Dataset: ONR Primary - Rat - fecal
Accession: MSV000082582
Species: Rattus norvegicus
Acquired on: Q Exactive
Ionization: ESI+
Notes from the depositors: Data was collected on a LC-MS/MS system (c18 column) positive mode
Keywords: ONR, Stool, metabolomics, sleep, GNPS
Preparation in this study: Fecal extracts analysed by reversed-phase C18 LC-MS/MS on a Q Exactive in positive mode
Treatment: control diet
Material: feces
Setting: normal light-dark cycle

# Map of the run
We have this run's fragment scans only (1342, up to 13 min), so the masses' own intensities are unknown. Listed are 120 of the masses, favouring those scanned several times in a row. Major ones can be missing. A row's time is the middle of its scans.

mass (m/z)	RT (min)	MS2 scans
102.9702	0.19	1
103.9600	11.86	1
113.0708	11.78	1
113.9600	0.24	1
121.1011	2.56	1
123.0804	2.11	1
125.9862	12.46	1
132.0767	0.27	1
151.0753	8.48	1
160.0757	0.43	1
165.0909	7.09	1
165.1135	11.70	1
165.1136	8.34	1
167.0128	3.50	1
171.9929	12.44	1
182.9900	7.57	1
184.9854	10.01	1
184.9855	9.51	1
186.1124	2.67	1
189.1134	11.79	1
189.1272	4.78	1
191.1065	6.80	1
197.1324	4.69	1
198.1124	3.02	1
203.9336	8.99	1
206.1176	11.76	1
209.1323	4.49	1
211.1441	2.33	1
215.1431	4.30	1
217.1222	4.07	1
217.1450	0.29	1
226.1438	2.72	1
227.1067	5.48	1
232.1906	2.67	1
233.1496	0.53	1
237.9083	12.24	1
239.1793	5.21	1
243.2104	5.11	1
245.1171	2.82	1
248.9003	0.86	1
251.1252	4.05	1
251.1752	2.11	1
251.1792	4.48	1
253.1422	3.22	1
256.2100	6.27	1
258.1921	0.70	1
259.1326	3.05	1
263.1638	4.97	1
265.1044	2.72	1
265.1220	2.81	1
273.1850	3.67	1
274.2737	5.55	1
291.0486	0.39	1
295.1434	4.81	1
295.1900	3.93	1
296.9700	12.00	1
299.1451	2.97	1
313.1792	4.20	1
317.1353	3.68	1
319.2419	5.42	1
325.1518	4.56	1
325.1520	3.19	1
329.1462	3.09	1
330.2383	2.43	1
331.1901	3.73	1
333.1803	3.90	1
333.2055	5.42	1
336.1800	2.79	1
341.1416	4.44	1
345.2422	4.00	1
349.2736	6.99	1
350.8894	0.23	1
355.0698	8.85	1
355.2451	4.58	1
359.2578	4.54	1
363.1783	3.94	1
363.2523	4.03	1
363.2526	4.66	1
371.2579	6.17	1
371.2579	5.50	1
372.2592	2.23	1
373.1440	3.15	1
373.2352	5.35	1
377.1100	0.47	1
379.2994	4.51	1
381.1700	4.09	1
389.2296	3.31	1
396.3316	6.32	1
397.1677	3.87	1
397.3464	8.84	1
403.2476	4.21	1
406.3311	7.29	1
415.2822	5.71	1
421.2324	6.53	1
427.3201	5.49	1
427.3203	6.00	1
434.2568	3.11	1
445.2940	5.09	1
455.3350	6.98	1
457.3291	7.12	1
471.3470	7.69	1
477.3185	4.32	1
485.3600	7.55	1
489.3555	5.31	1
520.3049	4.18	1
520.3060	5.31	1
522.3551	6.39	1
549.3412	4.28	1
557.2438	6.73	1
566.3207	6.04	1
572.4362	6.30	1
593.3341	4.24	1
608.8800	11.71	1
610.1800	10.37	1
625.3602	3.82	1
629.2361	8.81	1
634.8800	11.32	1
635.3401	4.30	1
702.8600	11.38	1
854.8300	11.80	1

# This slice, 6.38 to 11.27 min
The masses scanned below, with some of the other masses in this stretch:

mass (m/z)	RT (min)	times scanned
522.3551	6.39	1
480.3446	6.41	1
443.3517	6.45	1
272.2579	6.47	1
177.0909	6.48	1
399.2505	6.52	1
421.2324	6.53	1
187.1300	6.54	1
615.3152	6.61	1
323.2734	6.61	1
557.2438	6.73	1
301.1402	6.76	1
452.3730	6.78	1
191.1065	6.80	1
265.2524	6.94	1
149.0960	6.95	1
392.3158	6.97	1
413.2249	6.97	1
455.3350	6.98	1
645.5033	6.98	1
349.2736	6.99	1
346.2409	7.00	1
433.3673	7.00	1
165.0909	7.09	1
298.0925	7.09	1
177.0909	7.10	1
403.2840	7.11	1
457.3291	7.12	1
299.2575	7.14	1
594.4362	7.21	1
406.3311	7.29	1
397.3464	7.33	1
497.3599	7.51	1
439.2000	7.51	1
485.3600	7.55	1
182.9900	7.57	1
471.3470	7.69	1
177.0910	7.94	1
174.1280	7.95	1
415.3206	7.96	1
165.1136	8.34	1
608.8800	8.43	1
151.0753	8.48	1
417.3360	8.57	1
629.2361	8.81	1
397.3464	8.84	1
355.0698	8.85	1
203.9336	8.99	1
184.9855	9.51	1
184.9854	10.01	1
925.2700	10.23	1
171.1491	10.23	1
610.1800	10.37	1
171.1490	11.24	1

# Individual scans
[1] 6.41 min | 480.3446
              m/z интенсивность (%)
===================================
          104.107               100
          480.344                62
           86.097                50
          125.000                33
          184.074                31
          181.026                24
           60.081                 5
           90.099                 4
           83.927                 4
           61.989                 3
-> Composition C24H51NO6P+; not identified further.
Peak formulas, by exact mass:
  60.081: C3H10N+
  86.097: C5H12N+
  104.107: C5H14NO+
  125.000: C2H6O4P+
  181.026: C5H10O5P+
  184.074: C5H15NO4P+
  480.344: C24H51NO6P+ (precursor)

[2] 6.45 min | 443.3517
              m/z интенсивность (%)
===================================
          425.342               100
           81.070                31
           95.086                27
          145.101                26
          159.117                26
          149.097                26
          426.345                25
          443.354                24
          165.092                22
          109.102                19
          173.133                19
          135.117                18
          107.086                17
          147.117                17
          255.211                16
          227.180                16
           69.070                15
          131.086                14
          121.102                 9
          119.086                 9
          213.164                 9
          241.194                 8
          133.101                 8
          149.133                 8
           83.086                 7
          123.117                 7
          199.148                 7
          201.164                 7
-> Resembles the [M+H-H2O]+ spectrum of 7alpha-Hydroxycholesterol (CC(C)CCCC(C)C1CCC2C3C(O)C=C4CC(O)CCC4(C)C3CCC12C, m/z 385.3465); the precursor differs by +C2H2O2. Ion formula C29H47O3+. Treat the relationship as a lead only.
Peak formulas, by exact mass:
  69.070: C5H9+
  81.070: C6H9+
  83.086: C6H11+
  95.086: C7H11+
  107.086: C8H11+
  109.102: C8H13+
  119.086: C9H11+
  121.102: C9H13+
  123.117: C9H15+
  131.086: C10H11+
  133.101: C10H13+
  135.117: C10H15+
  145.101: C11H13+
  147.117: C11H15+
  149.133: C11H17+
  159.117: C12H15+
  173.133: C13H17+
  199.148: C15H19+
  201.164: C15H21+
  213.164: C16H21+
  227.180: C17H23+
  255.211: C19H27+
  425.342: C29H45O2+ (H2O lost)
  443.354: C29H47O3+ (precursor)

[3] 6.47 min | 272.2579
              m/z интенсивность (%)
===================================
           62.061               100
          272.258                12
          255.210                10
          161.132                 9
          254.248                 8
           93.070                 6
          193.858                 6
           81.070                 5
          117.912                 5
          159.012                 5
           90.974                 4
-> Level 3: NAE 14:0 | C16H33NO2 | [M+H]+.
Peak formulas, by exact mass:
  62.061: C2H8NO+
  81.070: C6H9+
  93.070: C7H9+
  254.248: C16H32NO+ (H2O lost)
  272.258: C16H34NO2+ (precursor)

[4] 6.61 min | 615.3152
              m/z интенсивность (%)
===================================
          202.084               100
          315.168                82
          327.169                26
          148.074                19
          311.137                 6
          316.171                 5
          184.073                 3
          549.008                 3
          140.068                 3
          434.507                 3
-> Likely formula C33H44N4O6 ([M+Na]+, ion C33H44N4NaO6+). Likely class: Tetrapyrroles and derivatives.
Peak formulas, by exact mass:
  148.074: C7H11NNaO+
  202.084: C10H13NNaO2+
  311.137: C16H20N2NaO3+
  327.169: C17H24N2NaO3+
Ranked candidates for C33H44N4O6 [M+Na]+:
  C=CC1=C(C)C(Cc2[nH]c(CC3=C(CCC(=O)O)C(C)C(=CC4NC(=O)C(C)C4CC)N3)c(CCC(=O)O)c2C)NC1=O (0.14)
  none of these (0.86)

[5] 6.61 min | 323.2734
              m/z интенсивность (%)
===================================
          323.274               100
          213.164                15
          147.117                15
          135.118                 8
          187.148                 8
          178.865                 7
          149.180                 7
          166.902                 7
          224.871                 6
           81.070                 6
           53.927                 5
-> Composition C24H35+; not identified further. A better scan would help confirm this.
Peak formulas, by exact mass:
  81.070: C6H9+
  135.118: C10H15+
  147.117: C11H15+
  187.148: C14H19+
  213.164: C16H21+
  323.274: C24H35+ (precursor)

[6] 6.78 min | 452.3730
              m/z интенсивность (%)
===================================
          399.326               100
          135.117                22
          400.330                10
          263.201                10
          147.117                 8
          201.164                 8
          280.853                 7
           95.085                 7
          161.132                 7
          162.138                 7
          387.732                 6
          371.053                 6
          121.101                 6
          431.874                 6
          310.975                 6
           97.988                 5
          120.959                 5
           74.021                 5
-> Composition C27H50NO4+; not identified further.
Peak formulas, by exact mass:
  95.085: C7H11+
  121.101: C9H13+
  135.117: C10H15+
  147.117: C11H15+
  161.132: C12H17+
  201.164: C15H21+
  263.201: C17H27O2+
  399.326: C27H43O2+ (2 H2O + NH3 lost)

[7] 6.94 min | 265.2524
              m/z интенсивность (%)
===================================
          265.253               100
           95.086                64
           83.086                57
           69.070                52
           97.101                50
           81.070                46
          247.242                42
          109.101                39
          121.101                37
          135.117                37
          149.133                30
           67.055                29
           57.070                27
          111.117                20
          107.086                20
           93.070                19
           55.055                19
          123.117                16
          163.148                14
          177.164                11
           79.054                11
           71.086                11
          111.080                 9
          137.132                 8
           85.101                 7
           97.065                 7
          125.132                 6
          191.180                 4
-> Composition C18H33O+; not identified further. Likely class: Fatty Acyls.
Peak formulas, by exact mass:
  55.055: C4H7+
  57.070: C4H9+
  67.055: C5H7+
  69.070: C5H9+
  71.086: C5H11+
  79.054: C6H7+
  81.070: C6H9+
  83.086: C6H11+
  85.101: C6H13+
  93.070: C7H9+
  95.086: C7H11+
  97.065: C6H9O+
  97.101: C7H13+
  107.086: C8H11+
  109.101: C8H13+
  111.080: C7H11O+
  111.117: C8H15+
  121.101: C9H13+
  123.117: C9H15+
  125.132: C9H17+
  135.117: C10H15+
  137.132: C10H17+
  149.133: C11H17+
  163.148: C12H19+
  177.164: C13H21+ (C5H12O lost)
  191.180: C14H23+ (C4H10O lost)
  247.242: C18H31+ (H2O lost)
  265.253: C18H33O+ (precursor)

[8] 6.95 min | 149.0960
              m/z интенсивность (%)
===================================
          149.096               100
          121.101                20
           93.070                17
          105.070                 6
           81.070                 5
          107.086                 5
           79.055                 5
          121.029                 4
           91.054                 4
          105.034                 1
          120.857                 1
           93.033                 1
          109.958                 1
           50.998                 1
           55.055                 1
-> Composition C10H13O+; not identified further.
Peak formulas, by exact mass:
  79.055: C6H7+ (C4H6O lost)
  81.070: C6H9+ (C4H4O lost)
  91.054: C7H7+ (C3H6O lost)
  93.070: C7H9+ (C3H4O lost)
  105.034: C7H5O+ (C3H8 lost)
  105.070: C8H9+ (C2H4O lost)
  107.086: C8H11+ (C2H2O lost)
  121.101: C9H13+ (CO lost)
  149.096: C10H13O+ (precursor)

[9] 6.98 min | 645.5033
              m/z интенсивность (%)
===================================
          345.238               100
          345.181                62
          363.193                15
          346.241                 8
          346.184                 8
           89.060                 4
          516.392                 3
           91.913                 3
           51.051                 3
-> Candidate ion formulas, none certain: C35H69N2O8+ 0.11. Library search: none.

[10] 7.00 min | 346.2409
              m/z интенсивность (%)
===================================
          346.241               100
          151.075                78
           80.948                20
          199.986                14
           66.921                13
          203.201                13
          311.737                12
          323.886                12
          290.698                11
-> Candidate ion formulas, none certain: C18H36NO3S+ 0.21. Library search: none.

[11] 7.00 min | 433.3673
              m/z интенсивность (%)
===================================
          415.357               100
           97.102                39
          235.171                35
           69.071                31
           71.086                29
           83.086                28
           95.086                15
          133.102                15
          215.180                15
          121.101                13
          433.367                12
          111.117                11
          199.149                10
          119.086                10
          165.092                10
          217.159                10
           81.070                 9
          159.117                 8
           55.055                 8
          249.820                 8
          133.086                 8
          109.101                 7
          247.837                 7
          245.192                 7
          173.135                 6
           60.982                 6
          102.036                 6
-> Ion formula probably C28H49O3+.
Peak formulas, by exact mass:
  55.055: C4H7+
  69.071: C5H9+
  71.086: C5H11+
  81.070: C6H9+
  83.086: C6H11+
  95.086: C7H11+
  97.102: C7H13+
  109.101: C8H13+
  111.117: C8H15+
  119.086: C9H11+
  121.101: C9H13+
  133.102: C10H13+
  159.117: C12H15+
  199.149: C15H19+
  215.180: C16H23+
  217.159: C15H21O+
  415.357: C28H47O2+ (H2O lost)
  433.367: C28H49O3+ (precursor)

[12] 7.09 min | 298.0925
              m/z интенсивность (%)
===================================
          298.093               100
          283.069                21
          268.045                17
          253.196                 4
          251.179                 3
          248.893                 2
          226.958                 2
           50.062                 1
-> Candidate ion formulas, none certain: C13H16NO7+ 0.59. Top candidate: [M+H]+ of C13H15NO7. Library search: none.

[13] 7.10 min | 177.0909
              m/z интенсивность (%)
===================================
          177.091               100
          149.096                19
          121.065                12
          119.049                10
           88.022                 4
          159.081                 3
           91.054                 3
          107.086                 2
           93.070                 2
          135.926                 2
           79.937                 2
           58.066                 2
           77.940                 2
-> Composition C11H13O2+; not identified further.
Peak formulas, by exact mass:
  91.054: C7H7+ (C4H6O2 lost)
  93.070: C7H9+ (C4H4O2 lost)
  107.086: C8H11+ (C3H2O2 lost)
  119.049: C8H7O+ (C3H6O lost)
  121.065: C8H9O+ (C3H4O lost)
  149.096: C10H13O+ (CO lost)
  159.081: C11H11O+ (H2O lost)
  177.091: C11H13O2+ (precursor)

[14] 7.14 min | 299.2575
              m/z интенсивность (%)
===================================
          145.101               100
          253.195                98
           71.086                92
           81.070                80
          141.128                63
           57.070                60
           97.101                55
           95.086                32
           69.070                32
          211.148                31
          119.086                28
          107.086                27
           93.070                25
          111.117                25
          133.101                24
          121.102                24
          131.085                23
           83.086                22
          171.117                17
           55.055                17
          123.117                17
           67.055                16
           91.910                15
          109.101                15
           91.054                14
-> Composition C18H35O3+; not identified further.
Peak formulas, by exact mass:
  55.055: C4H7+
  57.070: C4H9+
  67.055: C5H7+
  69.070: C5H9+
  71.086: C5H11+
  81.070: C6H9+
  83.086: C6H11+
  91.054: C7H7+
  93.070: C7H9+
  95.086: C7H11+
  97.101: C7H13+
  107.086: C8H11+
  109.101: C8H13+
  111.117: C8H15+
  119.086: C9H11+
  121.102: C9H13+
  123.117: C9H15+
  131.085: C10H11+
  133.101: C10H13+
  141.128: C9H17O+
  145.101: C11H13+
Ranked candidates for C18H34O3 [M+H]+:
  10-Oxooctadecanoic acid, CCCCCCCCC(=O)CCCCCCCCC(=O)O (0.09)
  FA 18:1+1O, CCCCCCCCC1OC1CCCCCCCC(=O)O (0.06)
  none of these (0.85)

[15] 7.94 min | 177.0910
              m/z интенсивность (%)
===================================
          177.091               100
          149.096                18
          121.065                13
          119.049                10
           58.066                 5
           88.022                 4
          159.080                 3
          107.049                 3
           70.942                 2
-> Composition C11H13O2+; not identified further.
Peak formulas, by exact mass:
  107.049: C7H7O+ (C4H6O lost)
  119.049: C8H7O+ (C3H6O lost)
  121.065: C8H9O+ (C3H4O lost)
  149.096: C10H13O+ (CO lost)
  159.080: C11H11O+ (H2O lost)
  177.091: C11H13O2+ (precursor)

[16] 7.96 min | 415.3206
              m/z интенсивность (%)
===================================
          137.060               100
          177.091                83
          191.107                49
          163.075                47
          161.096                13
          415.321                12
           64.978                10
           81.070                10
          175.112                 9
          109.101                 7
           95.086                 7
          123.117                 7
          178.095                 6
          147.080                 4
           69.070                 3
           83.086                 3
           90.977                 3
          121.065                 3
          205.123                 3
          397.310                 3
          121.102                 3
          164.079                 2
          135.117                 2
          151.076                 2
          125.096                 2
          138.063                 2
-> Composition C27H43O3+; not identified further.
Peak formulas, by exact mass:
  81.070: C6H9+
  95.086: C7H11+
  109.101: C8H13+
  123.117: C9H15+
  137.060: C8H9O2+
  147.080: C10H11O+
  161.096: C11H13O+
  163.075: C10H11O2+
  175.112: C12H15O+
  177.091: C11H13O2+
  191.107: C12H15O2+
  415.321: C27H43O3+ (precursor)

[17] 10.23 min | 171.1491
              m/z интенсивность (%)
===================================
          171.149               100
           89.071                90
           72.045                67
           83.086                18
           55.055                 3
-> Likely formula C9H18N2O ([M+H]+, ion C9H19N2O+).
Peak formulas, by exact mass:
  72.045: C3H6NO+ (C6H13N lost)
  83.086: C6H11+ (C3H8N2O lost)
  89.071: C3H9N2O+ (C6H10 lost)
  171.149: C9H19N2O+ (precursor)
Ranked candidates for C9H18N2O [M+H]+:
  3-Cyclohexyl-1,1-dimethylurea, CN(C)C(=O)NC1CCCCC1 (0.28)
  none of these (0.72)

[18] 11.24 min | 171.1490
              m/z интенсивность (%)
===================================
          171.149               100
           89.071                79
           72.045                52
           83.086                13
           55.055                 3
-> Likely formula C9H18N2O ([M+H]+, ion C9H19N2O+).
Peak formulas, by exact mass:
  72.045: C3H6NO+ (C6H13N lost)
  83.086: C6H11+ (C3H8N2O lost)
  89.071: C3H9N2O+ (C6H10 lost)
  171.149: C9H19N2O+ (precursor)
Ranked candidates for C9H18N2O [M+H]+:
  3-Cyclohexyl-1,1-dimethylurea, CN(C)C(=O)NC1CCCCC1 (0.28)
  none of these (0.72)

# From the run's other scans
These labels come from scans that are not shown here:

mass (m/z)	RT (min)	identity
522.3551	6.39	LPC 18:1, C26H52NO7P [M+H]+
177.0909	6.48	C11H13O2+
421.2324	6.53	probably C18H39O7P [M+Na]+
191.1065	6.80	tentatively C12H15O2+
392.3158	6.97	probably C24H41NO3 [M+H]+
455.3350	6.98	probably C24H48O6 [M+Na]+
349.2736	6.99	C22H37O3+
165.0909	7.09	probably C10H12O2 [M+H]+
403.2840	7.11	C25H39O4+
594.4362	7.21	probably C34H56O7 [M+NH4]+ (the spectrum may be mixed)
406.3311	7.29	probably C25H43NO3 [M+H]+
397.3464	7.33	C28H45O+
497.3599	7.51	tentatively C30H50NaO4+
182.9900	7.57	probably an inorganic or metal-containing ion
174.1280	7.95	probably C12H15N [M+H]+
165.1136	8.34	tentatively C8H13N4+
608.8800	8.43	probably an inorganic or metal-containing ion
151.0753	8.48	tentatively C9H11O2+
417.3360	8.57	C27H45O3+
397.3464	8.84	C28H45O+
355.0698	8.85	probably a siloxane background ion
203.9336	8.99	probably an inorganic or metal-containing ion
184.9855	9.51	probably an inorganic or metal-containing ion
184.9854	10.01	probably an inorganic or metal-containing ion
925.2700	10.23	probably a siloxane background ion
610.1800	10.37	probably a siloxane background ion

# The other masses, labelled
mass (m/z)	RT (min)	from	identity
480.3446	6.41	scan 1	C24H51NO6P+
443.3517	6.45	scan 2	C29H47O3+
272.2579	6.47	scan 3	NAE 14:0, C16H33NO2 [M+H]+
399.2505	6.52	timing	probably [M+H]+ of the molecule that gives 421.2324 (C18H39O7P)
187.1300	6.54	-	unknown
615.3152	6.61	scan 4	probably C33H44N4O6 [M+Na]+
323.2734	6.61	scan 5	probably C24H35+
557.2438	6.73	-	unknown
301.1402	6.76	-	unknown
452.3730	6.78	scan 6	C27H50NO4+
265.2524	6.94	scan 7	C18H33O+
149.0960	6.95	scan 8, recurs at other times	C10H13O+ (perhaps background, or a peak's tail)
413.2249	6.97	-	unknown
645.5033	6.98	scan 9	unknown
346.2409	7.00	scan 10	unknown
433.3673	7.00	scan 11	tentatively C28H49O3+
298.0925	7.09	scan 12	unknown
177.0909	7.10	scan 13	C11H13O2+
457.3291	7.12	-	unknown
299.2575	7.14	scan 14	C18H35O3+
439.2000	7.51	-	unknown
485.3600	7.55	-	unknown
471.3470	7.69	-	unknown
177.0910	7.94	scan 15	C11H13O2+
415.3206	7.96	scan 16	C27H43O3+
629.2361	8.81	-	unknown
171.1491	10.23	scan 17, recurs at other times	probably C9H18N2O [M+H]+ (perhaps background, or a peak's tail)
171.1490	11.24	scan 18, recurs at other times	probably C9H18N2O [M+H]+ (perhaps background, or a peak's tail)

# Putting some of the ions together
- At 6.53 min, 2 masses probably come from one molecule, C18H39O7P: 421.2324 [M+Na]+ and 399.2505 [M+H]+.